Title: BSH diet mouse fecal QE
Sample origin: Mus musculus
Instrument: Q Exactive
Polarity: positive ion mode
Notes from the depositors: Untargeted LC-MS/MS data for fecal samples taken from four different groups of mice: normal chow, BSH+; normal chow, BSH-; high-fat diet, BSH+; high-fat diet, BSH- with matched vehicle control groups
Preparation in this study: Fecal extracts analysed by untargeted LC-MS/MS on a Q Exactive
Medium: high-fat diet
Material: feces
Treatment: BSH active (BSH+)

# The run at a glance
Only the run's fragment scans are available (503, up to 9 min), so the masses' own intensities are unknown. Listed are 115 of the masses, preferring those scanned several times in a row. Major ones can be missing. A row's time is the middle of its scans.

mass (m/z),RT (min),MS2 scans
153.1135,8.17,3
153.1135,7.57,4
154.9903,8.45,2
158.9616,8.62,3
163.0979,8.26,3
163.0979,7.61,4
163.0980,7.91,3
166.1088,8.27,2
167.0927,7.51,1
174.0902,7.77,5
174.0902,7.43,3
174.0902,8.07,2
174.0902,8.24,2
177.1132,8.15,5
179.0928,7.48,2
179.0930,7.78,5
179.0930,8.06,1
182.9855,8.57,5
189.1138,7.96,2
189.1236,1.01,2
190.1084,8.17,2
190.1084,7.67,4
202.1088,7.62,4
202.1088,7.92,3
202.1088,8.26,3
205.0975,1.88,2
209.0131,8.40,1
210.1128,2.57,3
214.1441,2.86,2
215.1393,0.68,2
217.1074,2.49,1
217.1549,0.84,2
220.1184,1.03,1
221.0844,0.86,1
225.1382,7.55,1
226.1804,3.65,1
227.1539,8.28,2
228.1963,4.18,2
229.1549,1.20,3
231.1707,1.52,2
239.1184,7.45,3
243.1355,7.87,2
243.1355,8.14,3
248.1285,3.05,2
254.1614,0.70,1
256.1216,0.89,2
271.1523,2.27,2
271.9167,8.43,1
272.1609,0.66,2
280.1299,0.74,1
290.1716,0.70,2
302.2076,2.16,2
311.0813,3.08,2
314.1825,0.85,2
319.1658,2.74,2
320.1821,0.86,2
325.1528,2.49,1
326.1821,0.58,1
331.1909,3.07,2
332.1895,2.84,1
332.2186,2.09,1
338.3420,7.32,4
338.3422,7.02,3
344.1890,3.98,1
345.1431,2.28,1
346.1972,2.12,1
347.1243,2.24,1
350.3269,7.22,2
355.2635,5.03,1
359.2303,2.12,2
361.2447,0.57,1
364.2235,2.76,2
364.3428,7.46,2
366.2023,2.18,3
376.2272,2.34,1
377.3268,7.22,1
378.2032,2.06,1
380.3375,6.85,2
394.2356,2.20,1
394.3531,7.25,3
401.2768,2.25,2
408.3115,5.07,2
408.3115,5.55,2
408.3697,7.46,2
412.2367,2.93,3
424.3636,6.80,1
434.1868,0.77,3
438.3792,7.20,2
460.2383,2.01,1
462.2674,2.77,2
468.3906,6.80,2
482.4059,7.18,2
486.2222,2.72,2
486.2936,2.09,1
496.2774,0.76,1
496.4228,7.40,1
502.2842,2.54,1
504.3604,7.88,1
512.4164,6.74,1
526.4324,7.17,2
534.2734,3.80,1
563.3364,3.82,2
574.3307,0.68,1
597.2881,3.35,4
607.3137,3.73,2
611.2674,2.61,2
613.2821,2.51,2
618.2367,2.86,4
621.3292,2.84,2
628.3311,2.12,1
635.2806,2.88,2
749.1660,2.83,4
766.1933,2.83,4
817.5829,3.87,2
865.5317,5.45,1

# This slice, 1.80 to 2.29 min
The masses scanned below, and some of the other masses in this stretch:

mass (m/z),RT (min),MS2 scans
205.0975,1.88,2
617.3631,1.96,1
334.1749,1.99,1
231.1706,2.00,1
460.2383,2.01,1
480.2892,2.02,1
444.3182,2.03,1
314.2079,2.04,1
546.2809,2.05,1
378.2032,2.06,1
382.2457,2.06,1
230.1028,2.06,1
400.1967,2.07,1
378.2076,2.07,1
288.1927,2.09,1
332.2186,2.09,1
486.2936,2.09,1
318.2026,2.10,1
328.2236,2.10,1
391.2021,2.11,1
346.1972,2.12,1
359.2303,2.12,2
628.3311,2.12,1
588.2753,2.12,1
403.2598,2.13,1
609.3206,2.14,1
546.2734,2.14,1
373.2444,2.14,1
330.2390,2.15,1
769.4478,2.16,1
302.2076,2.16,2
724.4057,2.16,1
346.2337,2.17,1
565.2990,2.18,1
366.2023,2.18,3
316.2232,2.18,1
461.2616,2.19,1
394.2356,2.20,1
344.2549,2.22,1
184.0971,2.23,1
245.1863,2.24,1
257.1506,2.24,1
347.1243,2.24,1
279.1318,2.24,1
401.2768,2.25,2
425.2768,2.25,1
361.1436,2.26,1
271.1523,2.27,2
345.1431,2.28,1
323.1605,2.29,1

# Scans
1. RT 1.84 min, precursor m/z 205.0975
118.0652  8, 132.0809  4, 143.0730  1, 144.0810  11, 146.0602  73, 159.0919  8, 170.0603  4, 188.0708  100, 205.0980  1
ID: Neutral formula C11H12N2O2 ([M+H]+); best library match Tryptophan, SMILES NC(Cc1c[nH]c2ccccc12)C(=O)O. The isomer O=C(O)CNCc1c[nH]c2ccccc12 fits about as well. Belongs to Indoles and derivatives.
Peak assignments: 205.0980 C11H13N2O2+ (precursor); 188.0708 C11H10NO2+; 170.0603 C11H8NO+; 159.0919 C10H11N2+; 146.0602 C9H8NO+; 144.0810 C10H10N+; 132.0809 C9H10N+; 118.0652 C8H8N+

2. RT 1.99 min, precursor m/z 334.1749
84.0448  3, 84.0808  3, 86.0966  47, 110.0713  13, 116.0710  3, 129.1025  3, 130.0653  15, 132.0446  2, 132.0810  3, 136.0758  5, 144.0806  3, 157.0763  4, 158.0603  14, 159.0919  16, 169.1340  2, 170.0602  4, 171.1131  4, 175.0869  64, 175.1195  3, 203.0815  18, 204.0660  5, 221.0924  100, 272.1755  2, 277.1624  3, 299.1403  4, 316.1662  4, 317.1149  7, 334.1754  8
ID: Ion C17H24N3O4+, likely [M+H]+ of C17H23N3O4; structure open.
Peak assignments: 334.1754 C17H24N3O4+ (precursor); 221.0924 C11H13N2O3+; 204.0660 C11H10NO3+; 203.0815 C11H11N2O2+; 175.0869 C10H11N2O+; 159.0919 C10H11N2+; 158.0603 C10H8NO+; 157.0763 C10H9N2+; 136.0758 C8H10NO+; 130.0653 C9H8N+; 110.0713 C5H8N3+; 86.0966 C5H12N+
Possible structures for C17H23N3O4 [M+H]+ (probability): 11% CC(C)CC(N)C(=O)NC(CC1C(=O)Nc2ccccc21)C(=O)O (in silico); 89% other

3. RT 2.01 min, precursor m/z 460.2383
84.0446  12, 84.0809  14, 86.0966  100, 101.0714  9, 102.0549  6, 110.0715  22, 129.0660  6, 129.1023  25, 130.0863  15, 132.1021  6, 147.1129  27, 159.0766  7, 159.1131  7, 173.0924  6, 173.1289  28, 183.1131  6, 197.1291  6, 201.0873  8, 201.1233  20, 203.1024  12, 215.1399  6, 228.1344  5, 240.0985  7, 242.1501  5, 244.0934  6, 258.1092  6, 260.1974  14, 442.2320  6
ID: Small ions: 173.1289 C8H17N2O2+, 173.0924 C7H13N2O3+, 159.1131 C7H15N2O2+, 159.0766 C6H11N2O3+, 147.1129 C6H15N2O2+, 132.1021 C6H14NO2+, 130.0863 C6H12NO2+, 129.1023 C6H13N2O+, 129.0660 C5H9N2O2+, 110.0715 C5H8N3+, 102.0549 C4H8NO2+, 101.0714 C4H9N2O+, 86.0966 C5H12N+, 84.0809 C5H10N+, 84.0446 C4H6NO+. Possible markers: 110.0715 (histidine immonium), 86.0966 (leucine or isoleucine immonium). Ranked ion formulas (unconfirmed): C17H35N5NaO8+ 0.11.

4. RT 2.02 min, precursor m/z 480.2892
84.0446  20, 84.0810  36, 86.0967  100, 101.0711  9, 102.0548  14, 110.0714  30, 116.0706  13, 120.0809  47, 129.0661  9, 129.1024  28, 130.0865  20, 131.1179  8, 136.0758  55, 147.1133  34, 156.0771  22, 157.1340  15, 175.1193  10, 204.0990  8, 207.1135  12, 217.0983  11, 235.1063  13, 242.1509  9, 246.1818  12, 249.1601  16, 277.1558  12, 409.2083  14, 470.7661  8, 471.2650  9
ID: Small ions: 157.1340 C8H17N2O+, 156.0771 C6H10N3O2+, 147.1133 C6H15N2O2+, 136.0758 C8H10NO+, 131.1179 C6H15N2O+, 130.0865 C6H12NO2+, 129.1024 C6H13N2O+, 129.0661 C5H9N2O2+, 120.0809 C8H10N+, 116.0706 C5H10NO2+, 110.0714 C5H8N3+, 102.0548 C4H8NO2+, 101.0711 C4H9N2O+, 86.0967 C5H12N+, 84.0810 C5H10N+, 84.0446 C4H6NO+. Possible markers: 136.0758 (tyrosine immonium), 120.0809 (phenylalanine immonium), 110.0714 (histidine immonium). Ranked ion formulas (unconfirmed): C25H42N3O4S+ 0.14.

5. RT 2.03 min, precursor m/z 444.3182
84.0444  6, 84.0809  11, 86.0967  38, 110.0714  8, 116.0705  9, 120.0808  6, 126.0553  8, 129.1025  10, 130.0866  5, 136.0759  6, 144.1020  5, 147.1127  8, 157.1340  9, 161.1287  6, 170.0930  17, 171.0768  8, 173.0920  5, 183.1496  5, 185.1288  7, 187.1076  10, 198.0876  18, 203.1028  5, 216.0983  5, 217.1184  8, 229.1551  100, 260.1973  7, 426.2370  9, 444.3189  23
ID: Small ions: 173.0920 C7H13N2O3+, 171.0768 C7H11N2O3+, 170.0930 C7H12N3O2+, 161.1287 C7H17N2O2+, 157.1340 C8H17N2O+, 147.1127 C6H15N2O2+, 136.0759 C8H10NO+, 129.1025 C6H13N2O+, 126.0553 C6H8NO2+, 120.0808 C8H10N+, 116.0705 C5H10NO2+, 110.0714 C5H8N3+, 86.0967 C5H12N+, 84.0809 C5H10N+, 84.0444 C4H6NO+. Possible markers: 86.0967 (leucine or isoleucine immonium). Ranked ion formulas (unconfirmed): C21H42N5O5+ 0.20.

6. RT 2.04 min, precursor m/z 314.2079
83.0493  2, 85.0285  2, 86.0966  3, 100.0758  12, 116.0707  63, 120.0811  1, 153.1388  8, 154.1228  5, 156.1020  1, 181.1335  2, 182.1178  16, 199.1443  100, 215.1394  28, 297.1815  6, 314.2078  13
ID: Ion C15H28N3O4+, likely [M+H]+ of C15H27N3O4; structure open. Likely class: Carboxylic acids and derivatives.
Peak assignments: 314.2078 C15H28N3O4+ (precursor); 297.1815 C15H25N2O4+; 215.1394 C10H19N2O3+; 199.1443 C10H19N2O2+; 182.1178 C10H16NO2+; 154.1228 C9H16NO+; 153.1388 C9H17N2+; 116.0707 C5H10NO2+; 100.0758 C5H10NO+

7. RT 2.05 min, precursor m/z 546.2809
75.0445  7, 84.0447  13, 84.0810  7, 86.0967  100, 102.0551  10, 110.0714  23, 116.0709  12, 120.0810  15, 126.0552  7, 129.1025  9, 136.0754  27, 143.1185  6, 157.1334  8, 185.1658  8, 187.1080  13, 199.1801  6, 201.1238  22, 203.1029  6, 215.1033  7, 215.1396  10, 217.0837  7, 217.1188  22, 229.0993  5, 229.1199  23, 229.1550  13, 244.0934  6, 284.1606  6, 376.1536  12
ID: Small ions: 157.1334 C8H17N2O+, 143.1185 C7H15N2O+, 136.0754 C8H10NO+, 129.1025 C6H13N2O+, 126.0552 C6H8NO2+, 120.0810 C8H10N+, 116.0709 C5H10NO2+, 110.0714 C5H8N3+, 102.0551 C4H8NO2+, 86.0967 C5H12N+, 84.0810 C5H10N+, 84.0447 C4H6NO+, 75.0445 C3H7O2+. Possible markers: 136.0754 (tyrosine immonium), 110.0714 (histidine immonium), 86.0967 (leucine or isoleucine immonium).

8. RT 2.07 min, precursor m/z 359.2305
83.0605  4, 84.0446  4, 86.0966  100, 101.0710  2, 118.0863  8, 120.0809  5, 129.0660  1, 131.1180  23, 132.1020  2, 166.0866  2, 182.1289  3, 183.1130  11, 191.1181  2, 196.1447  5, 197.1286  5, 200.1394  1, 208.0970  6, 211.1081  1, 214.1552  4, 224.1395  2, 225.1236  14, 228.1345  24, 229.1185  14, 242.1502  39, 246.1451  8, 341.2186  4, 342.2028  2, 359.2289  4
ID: Ion C16H31N4O5+, likely [M+H]+ of C16H30N4O5; structure open. Likely class: Carboxylic acids and derivatives.
Peak assignments: 359.2289 C16H31N4O5+ (precursor); 246.1451 C10H20N3O4+; 242.1502 C11H20N3O3+; 229.1185 C10H17N2O4+; 228.1345 C10H18N3O3+; 225.1236 C11H17N2O3+; 197.1286 C10H17N2O2+; 196.1447 C10H18N3O+; 183.1130 C9H15N2O2+; 131.1180 C6H15N2O+; 120.0809 C8H10N+; 118.0863 C5H12NO2+; 86.0966 C5H12N+
Possible structures for C16H30N4O5 [M+H]+ (probability): 19% Ile-Gln-Val, CCC(C)C(N)C(=O)NC(CCC(N)=O)C(=O)NC(C(=O)O)C(C)C; 11% Leu-Gln-Val, CC(C)CC(N)C(=O)NC(CCC(N)=O)C(=O)NC(C(=O)O)C(C)C; 70% other

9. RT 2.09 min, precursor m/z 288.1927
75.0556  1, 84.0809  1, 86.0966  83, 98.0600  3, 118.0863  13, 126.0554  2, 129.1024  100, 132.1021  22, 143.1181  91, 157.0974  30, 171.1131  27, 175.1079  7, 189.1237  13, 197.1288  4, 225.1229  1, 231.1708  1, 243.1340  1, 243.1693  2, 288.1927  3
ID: Ion C13H26N3O4+, likely [M+H]+ of C13H25N3O4; structure open.
Peak assignments: 288.1927 C13H26N3O4+ (precursor); 197.1288 C10H17N2O2+; 189.1237 C8H17N2O3+; 175.1079 C7H15N2O3+; 171.1131 C8H15N2O2+; 157.0974 C7H13N2O2+; 143.1181 C7H15N2O+; 132.1021 C6H14NO2+; 129.1024 C6H13N2O+; 118.0863 C5H12NO2+; 86.0966 C5H12N+
Possible structures for C13H25N3O4 [M+H]+ (probability): 10% Gly-Val-Leu, CC(C)CC(NC(=O)C(NC(=O)CN)C(C)C)C(=O)O; 8% Gly-Leu-Val, CC(C)CC(NC(=O)CN)C(=O)NC(C(=O)O)C(C)C; 7% Leu-Gly-Val, CC(C)CC(N)C(=O)NCC(=O)NC(C(=O)O)C(C)C; 6% Gly-Ile-Val, CCC(C)C(NC(=O)CN)C(=O)NC(C(=O)O)C(C)C; 5% Gly-Val-Ile, CCC(C)C(NC(=O)C(NC(=O)CN)C(C)C)C(=O)O; 64% other

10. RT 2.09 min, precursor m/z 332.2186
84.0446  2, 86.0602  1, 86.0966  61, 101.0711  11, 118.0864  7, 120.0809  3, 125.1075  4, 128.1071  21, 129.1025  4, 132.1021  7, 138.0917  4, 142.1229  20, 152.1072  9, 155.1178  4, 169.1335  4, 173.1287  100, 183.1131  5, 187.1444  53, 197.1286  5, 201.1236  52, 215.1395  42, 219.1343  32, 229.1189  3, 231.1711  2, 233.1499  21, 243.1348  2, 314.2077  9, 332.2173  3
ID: Ion C15H30N3O5+, likely [M+H]+ of C15H29N3O5; structure open.
Peak assignments: 332.2173 C15H30N3O5+ (precursor); 314.2077 C15H28N3O4+; 233.1499 C10H21N2O4+; 219.1343 C9H19N2O4+; 215.1395 C10H19N2O3+; 201.1236 C9H17N2O3+; 197.1286 C10H17N2O2+; 187.1444 C9H19N2O2+; 183.1131 C9H15N2O2+; 173.1287 C8H17N2O2+; 169.1335 C9H17N2O+; 152.1072 C9H14NO+; 142.1229 C8H16NO+; 132.1021 C6H14NO2+; 129.1025 C6H13N2O+; 128.1071 C7H14NO+; 125.1075 C7H13N2+; 118.0864 C5H12NO2+; 101.0711 C4H9N2O+; 86.0966 C5H12N+
Possible structures for C15H29N3O5 [M+H]+ (probability): 8% Val-Thr-Ile, CCC(C)C(NC(=O)C(NC(=O)C(N)C(C)C)C(C)O)C(=O)O; 6% Val-Thr-Leu, CC(C)CC(NC(=O)C(NC(=O)C(N)C(C)C)C(C)O)C(=O)O; 86% other

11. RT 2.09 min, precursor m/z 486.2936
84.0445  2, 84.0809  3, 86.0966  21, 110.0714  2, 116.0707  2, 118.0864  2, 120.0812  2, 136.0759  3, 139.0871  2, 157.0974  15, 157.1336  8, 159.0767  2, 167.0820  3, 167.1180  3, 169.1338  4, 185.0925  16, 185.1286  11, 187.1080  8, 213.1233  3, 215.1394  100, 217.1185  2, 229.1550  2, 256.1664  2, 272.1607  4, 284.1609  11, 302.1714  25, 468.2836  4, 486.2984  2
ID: Ion C22H40N5O7+, likely [M+H]+ of C22H39N5O7; structure open. Likely class: Polypeptides.
Peak assignments: 486.2984 C22H40N5O7+ (precursor); 302.1714 C13H24N3O5+; 284.1609 C13H22N3O4+; 215.1394 C10H19N2O3+; 187.1080 C8H15N2O3+; 185.1286 C9H17N2O2+; 185.0925 C8H13N2O3+; 157.1336 C8H17N2O+; 157.0974 C7H13N2O2+; 86.0966 C5H12N+
Possible structures for C22H39N5O7 [M+H]+ (probability): 9% CC(C)CC(N)C(=O)NC(C)C(=O)NC(CO)C(=O)N1CCCC1C(=O)NC(C(=O)O)C(C)C (in silico); 3% CC(C)CC(NC(=O)C(C)N)C(=O)NC(CO)C(=O)N1CCCC1C(=O)NC(C(=O)O)C(C)C (in silico); 88% other

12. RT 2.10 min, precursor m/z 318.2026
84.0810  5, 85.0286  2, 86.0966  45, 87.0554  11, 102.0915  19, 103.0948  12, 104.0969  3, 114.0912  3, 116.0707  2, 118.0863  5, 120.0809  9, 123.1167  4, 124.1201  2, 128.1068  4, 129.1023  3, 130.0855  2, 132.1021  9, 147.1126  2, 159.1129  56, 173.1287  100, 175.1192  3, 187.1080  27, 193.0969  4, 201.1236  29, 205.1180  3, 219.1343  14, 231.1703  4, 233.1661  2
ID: Ion C14H28N3O5+, likely [M+H]+ of C14H27N3O5; structure open. Likely class: Carboxylic acids and derivatives.
Peak assignments: 231.1703 C11H23N2O3+; 219.1343 C9H19N2O4+; 201.1236 C9H17N2O3+; 187.1080 C8H15N2O3+; 173.1287 C8H17N2O2+; 159.1129 C7H15N2O2+; 132.1021 C6H14NO2+; 128.1068 C7H14NO+; 123.1167 C9H15+; 120.0809 C8H10N+; 118.0863 C5H12NO2+; 102.0915 C5H12NO+; 87.0554 C3H7N2O+; 86.0966 C5H12N+; 84.0810 C5H10N+
Possible structures for C14H27N3O5 [M+H]+ (probability): 14% Ser-Val-Ile, CCC(C)C(NC(=O)C(NC(=O)C(N)CO)C(C)C)C(=O)O; 6% Ser-Val-Leu, CC(C)CC(NC(=O)C(NC(=O)C(N)CO)C(C)C)C(=O)O; 5% Ser-Leu-Val, CC(C)CC(NC(=O)C(N)CO)C(=O)NC(C(=O)O)C(C)C; 3% Ser-Ile-Val, CCC(C)C(NC(=O)C(N)CO)C(=O)NC(C(=O)O)C(C)C; 72% other

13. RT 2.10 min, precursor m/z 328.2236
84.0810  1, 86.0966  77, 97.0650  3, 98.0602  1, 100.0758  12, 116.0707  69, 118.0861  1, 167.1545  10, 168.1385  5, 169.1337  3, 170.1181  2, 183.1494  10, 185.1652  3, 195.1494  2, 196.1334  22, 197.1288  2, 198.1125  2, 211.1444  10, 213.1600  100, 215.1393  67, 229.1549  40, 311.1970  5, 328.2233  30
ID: Ion C16H30N3O4+, likely [M+H]+ of C16H29N3O4; structure open. Likely class: Carboxylic acids and derivatives.
Peak assignments: 328.2233 C16H30N3O4+ (precursor); 311.1970 C16H27N2O4+; 229.1549 C11H21N2O3+; 215.1393 C10H19N2O3+; 213.1600 C11H21N2O2+; 211.1444 C11H19N2O2+; 196.1334 C11H18NO2+; 183.1494 C10H19N2O+; 168.1385 C10H18NO+; 167.1545 C10H19N2+; 116.0707 C5H10NO2+; 100.0758 C5H10NO+; 86.0966 C5H12N+
Possible structures for C16H29N3O4 [M+H]+ (probability): 15% Val-Leu-Pro, CC(C)CC(NC(=O)C(N)C(C)C)C(=O)N1CCCC1C(=O)O; 10% Val-Ile-Pro, CCC(C)C(NC(=O)C(N)C(C)C)C(=O)N1CCCC1C(=O)O; 5% Ile-Val-Pro, CCC(C)C(N)C(=O)NC(C(=O)N1CCCC1C(=O)O)C(C)C; 5% Leu-Val-Pro, CC(C)CC(N)C(=O)NC(C(=O)N1CCCC1C(=O)O)C(C)C; 65% other

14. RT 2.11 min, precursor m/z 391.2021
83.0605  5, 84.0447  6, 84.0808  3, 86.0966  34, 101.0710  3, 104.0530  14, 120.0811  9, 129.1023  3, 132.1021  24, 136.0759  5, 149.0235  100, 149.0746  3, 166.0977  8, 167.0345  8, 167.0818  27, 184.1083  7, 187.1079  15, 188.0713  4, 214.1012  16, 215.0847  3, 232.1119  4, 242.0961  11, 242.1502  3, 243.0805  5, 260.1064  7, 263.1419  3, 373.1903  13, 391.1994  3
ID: Ranked ion formulas (unconfirmed): C24H27N2O3+ 0.81; C16H31N4O5S+ 0.19. If right, neutral C24H26N2O3, [M+H]+. Under C24H27N2O3+: fragment formulas: 373.1903 C24H25N2O2+, 260.1064 C18H14NO+, 243.0805 C18H11O+, 242.0961 C18H12N+, 188.0713 C11H10NO2+, 187.1079 C8H15N2O3+, 167.0818 C8H11N2O2+, 149.0235 C8H5O3+, 136.0759 C8H10NO+, 132.1021 C6H14NO2+, 120.0811 C8H10N+, 86.0966 C5H12N+, 84.0447 C4H6NO+, 83.0605 C4H7N2+.

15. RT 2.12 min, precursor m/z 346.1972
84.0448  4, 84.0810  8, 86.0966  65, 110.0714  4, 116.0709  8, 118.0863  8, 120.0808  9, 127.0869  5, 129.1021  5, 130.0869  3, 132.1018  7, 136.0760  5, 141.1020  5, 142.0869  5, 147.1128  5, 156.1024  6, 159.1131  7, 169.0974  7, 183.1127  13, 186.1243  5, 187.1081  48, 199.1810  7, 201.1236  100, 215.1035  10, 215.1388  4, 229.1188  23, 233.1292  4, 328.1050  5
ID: [M+H]+ of C15H27N3O6; a weak lead is Asp-Leu-Val, CC(C)CC(NC(=O)C(N)CC(=O)O)C(=O)NC(C(=O)O)C(C)C or something close to it.
Peak assignments: 229.1188 C10H17N2O4+; 215.1388 C10H19N2O3+; 215.1035 C9H15N2O4+; 201.1236 C9H17N2O3+; 199.1810 C11H23N2O+; 187.1081 C8H15N2O3+; 186.1243 C8H16N3O2+; 183.1127 C9H15N2O2+; 169.0974 C8H13N2O2+; 159.1131 C7H15N2O2+; 156.1024 C8H14NO2+; 147.1128 C6H15N2O2+; 142.0869 C7H12NO2+; 141.1020 C7H13N2O+; 136.0760 C8H10NO+; 132.1018 C6H14NO2+; 129.1021 C6H13N2O+; 127.0869 C6H11N2O+; 120.0808 C8H10N+; 118.0863 C5H12NO2+; 116.0709 C5H10NO2+; 86.0966 C5H12N+; 84.0810 C5H10N+; 84.0448 C4H6NO+
Possible structures for C15H27N3O6 [M+H]+ (probability): 8% Asp-Leu-Val, CC(C)CC(NC(=O)C(N)CC(=O)O)C(=O)NC(C(=O)O)C(C)C; 7% Asp-Ile-Val, CCC(C)C(NC(=O)C(N)CC(=O)O)C(=O)NC(C(=O)O)C(C)C; 85% other

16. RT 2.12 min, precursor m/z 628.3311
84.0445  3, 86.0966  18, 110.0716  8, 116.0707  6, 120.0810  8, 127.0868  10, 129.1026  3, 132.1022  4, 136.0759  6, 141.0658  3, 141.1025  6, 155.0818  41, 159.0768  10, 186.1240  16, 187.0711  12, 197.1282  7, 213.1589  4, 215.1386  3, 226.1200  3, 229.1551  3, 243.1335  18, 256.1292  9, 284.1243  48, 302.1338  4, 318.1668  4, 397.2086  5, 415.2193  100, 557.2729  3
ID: Ion C27H46N7O10+, likely [M+H]+ of C27H45N7O10; structure open.
Peak assignments: 415.2193 C18H31N4O7+; 397.2086 C18H29N4O6+; 284.1243 C12H18N3O5+; 256.1292 C11H18N3O4+; 243.1335 C11H19N2O4+; 197.1282 C10H17N2O2+; 187.0711 C7H11N2O4+; 186.1240 C8H16N3O2+; 159.0768 C6H11N2O3+; 155.0818 C7H11N2O2+; 141.1025 C7H13N2O+; 136.0759 C8H10NO+; 127.0868 C6H11N2O+; 120.0810 C8H10N+; 116.0707 C5H10NO2+; 110.0716 C5H8N3+; 86.0966 C5H12N+
Possible structures for C27H45N7O10 [M+H]+ (probability): 8% CCC(C)C(NC(=O)C(CCC(=O)O)NC(=O)CNC(=O)C1CCCN1C(=O)C(NC(=O)C(N)CC(N)=O)C(C)C)C(=O)O (in silico); 3% CC(C)CC(NC(=O)C(CCC(=O)O)NC(=O)CNC(=O)C1CCCN1C(=O)C(NC(=O)C(N)CC(N)=O)C(C)C)C(=O)O (in silico); 89% other

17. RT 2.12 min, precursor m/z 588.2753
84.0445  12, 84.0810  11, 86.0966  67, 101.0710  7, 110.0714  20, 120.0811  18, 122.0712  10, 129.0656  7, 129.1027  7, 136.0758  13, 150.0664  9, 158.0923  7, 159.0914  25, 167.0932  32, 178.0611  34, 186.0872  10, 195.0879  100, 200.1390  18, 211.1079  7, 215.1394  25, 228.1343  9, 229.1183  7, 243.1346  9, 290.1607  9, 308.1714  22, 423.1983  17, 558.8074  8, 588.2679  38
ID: Small ions: 167.0932 C7H11N4O+, 159.0914 C10H11N2+, 158.0923 C6H12N3O2+, 136.0758 C8H10NO+, 129.1027 C6H13N2O+, 129.0656 C5H9N2O2+, 122.0712 C6H8N3+, 120.0811 C8H10N+, 110.0714 C5H8N3+, 101.0710 C4H9N2O+, 86.0966 C5H12N+, 84.0810 C5H10N+, 84.0445 C4H6NO+. Possible markers: 159.0914 (tryptophan immonium), 120.0811 (phenylalanine immonium), 110.0714 (histidine immonium).

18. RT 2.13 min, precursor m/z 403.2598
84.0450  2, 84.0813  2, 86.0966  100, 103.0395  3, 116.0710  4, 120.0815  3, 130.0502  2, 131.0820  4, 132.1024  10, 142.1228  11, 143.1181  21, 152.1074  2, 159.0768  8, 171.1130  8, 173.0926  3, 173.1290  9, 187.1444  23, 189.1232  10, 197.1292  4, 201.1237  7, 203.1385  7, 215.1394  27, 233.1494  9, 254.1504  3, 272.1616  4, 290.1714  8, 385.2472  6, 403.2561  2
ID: Formula only (level 4): C23H34N2O4, [M+H]+.
Peak assignments: 403.2561 C23H35N2O4+ (precursor); 233.1494 C10H21N2O4+; 215.1394 C10H19N2O3+; 203.1385 C9H19N2O3+; 201.1237 C9H17N2O3+; 189.1232 C8H17N2O3+; 187.1444 C9H19N2O2+; 173.1290 C8H17N2O2+; 171.1130 C8H15N2O2+; 159.0768 C6H11N2O3+; 143.1181 C7H15N2O+; 142.1228 C8H16NO+; 132.1024 C6H14NO2+; 86.0966 C5H12N+

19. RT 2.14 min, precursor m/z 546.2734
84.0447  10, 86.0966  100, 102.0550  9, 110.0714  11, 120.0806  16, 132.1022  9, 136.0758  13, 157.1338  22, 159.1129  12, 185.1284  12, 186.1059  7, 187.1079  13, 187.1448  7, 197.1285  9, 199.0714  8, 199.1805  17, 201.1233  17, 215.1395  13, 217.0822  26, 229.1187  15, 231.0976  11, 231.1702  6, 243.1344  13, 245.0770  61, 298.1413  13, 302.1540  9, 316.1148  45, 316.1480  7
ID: Small ions: 159.1129 C7H15N2O2+, 157.1338 C8H17N2O+, 136.0758 C8H10NO+, 132.1022 C6H14NO2+, 120.0806 C8H10N+, 110.0714 C5H8N3+, 102.0550 C4H8NO2+, 86.0966 C5H12N+, 84.0447 C4H6NO+. Possible markers: 120.0806 (phenylalanine immonium), 86.0966 (leucine or isoleucine immonium).

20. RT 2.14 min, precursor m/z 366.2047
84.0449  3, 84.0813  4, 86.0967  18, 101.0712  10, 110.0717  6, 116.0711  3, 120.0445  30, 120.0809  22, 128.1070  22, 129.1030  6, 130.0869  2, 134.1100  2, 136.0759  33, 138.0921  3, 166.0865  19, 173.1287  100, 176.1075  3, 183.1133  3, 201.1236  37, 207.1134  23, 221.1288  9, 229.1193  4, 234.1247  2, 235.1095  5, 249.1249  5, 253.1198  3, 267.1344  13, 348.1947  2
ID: Ion C18H28N3O5+, likely [M+H]+ of C18H27N3O5; structure open. Likely class: Polypeptides.
Peak assignments: 267.1344 C13H19N2O4+; 221.1288 C12H17N2O2+; 207.1134 C11H15N2O2+; 201.1236 C9H17N2O3+; 173.1287 C8H17N2O2+; 166.0865 C9H12NO2+; 136.0759 C8H10NO+; 129.1030 C6H13N2O+; 128.1070 C7H14NO+; 120.0809 C8H10N+; 120.0445 C7H6NO+; 110.0717 C5H8N3+; 101.0712 C4H9N2O+; 86.0967 C5H12N+; 84.0813 C5H10N+
Possible structures for C18H27N3O5 [M+H]+ (probability): 44% Val-Thr-Phe, CC(C)C(N)C(=O)NC(C(=O)NC(Cc1ccccc1)C(=O)O)C(C)O; 56% other

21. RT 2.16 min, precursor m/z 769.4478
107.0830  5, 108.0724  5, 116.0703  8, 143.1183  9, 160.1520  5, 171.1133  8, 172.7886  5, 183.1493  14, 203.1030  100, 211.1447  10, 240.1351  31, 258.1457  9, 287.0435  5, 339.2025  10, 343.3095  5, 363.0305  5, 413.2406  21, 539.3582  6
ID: Small ions: 171.1133 C8H15N2O2+, 143.1183 C7H15N2O+, 116.0703 C5H10NO2+.

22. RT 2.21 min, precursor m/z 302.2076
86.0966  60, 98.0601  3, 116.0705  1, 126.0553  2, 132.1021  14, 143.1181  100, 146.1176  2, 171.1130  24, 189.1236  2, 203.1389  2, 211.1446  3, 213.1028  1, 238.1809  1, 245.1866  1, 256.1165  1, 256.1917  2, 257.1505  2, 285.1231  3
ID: Ion C14H28N3O4+, likely [M+H]+ of C14H27N3O4; structure open.
Peak assignments: 171.1130 C8H15N2O2+; 143.1181 C7H15N2O+; 132.1021 C6H14NO2+; 86.0966 C5H12N+
Possible structures for C14H27N3O4 [M+H]+ (probability): 17% Gly-Ile-Ile, CCC(C)C(NC(=O)C(NC(=O)CN)C(C)CC)C(=O)O; 5% Gly-Leu-Ile, CCC(C)C(NC(=O)C(CC(C)C)NC(=O)CN)C(=O)O; 4% Gly-Ile-Leu, CCC(C)C(NC(=O)CN)C(=O)NC(CC(C)C)C(=O)O; 74% other

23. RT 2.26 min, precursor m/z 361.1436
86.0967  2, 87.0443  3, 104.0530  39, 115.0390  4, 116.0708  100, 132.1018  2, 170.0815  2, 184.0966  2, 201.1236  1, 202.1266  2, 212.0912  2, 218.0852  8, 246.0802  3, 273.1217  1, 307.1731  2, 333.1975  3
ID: Small ions: 116.0708 C5H10NO2+. Ranked ion formulas (unconfirmed): C15H25N2O6S+ 0.29.

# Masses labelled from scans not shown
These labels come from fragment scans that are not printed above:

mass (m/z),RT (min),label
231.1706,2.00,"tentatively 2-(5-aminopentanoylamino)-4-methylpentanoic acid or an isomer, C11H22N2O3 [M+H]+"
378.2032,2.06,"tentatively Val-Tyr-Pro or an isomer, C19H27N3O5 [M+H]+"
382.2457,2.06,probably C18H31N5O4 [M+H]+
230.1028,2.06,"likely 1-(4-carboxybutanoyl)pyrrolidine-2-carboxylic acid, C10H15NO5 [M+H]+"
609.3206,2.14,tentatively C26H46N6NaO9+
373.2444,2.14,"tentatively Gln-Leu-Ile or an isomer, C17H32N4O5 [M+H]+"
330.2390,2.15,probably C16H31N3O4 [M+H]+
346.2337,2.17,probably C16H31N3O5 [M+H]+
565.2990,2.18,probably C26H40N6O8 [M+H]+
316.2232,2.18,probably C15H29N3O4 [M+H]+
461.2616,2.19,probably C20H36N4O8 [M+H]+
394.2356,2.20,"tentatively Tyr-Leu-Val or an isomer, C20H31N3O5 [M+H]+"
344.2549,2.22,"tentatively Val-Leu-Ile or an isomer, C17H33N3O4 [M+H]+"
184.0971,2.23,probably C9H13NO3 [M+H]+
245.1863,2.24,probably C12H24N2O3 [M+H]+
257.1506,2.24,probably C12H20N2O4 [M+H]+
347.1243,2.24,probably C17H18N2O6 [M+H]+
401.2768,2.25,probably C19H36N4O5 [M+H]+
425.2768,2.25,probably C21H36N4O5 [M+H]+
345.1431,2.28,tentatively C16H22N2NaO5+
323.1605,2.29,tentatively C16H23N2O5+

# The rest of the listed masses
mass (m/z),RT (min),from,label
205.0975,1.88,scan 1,"putatively Tryptophan or an isomer, C11H12N2O2 [M+H]+"
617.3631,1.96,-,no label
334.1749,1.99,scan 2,probably C17H23N3O4 [M+H]+
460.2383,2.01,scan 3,no label
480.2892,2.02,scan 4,no label
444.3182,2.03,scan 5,no label
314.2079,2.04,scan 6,probably C15H27N3O4 [M+H]+
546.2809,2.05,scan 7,no label
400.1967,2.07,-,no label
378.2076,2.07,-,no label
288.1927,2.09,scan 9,probably C13H25N3O4 [M+H]+
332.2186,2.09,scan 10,probably C15H29N3O5 [M+H]+
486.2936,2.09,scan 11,probably C22H39N5O7 [M+H]+
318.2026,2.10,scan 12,probably C14H27N3O5 [M+H]+
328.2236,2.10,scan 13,probably C16H29N3O4 [M+H]+
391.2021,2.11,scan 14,no label
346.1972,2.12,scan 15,"tentatively Asp-Leu-Val or an isomer, C15H27N3O6 [M+H]+"
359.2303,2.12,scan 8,probably C16H30N4O5 [M+H]+
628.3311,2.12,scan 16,probably C27H45N7O10 [M+H]+
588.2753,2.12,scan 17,no label
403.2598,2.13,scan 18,probably C23H34N2O4 [M+H]+
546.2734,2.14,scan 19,no label
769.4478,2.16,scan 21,no label
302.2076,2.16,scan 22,probably C14H27N3O4 [M+H]+
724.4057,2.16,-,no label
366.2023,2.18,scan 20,probably C18H27N3O5 [M+H]+
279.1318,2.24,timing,probably [M+Na]+ of the molecule that gives 257.1506 (C12H20N2O4)
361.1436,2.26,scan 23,no label
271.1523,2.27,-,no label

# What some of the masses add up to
- At 2.24 min, 2 masses probably come from one molecule, C12H20N2O4: 257.1506 [M+H]+ and 279.1318 [M+Na]+.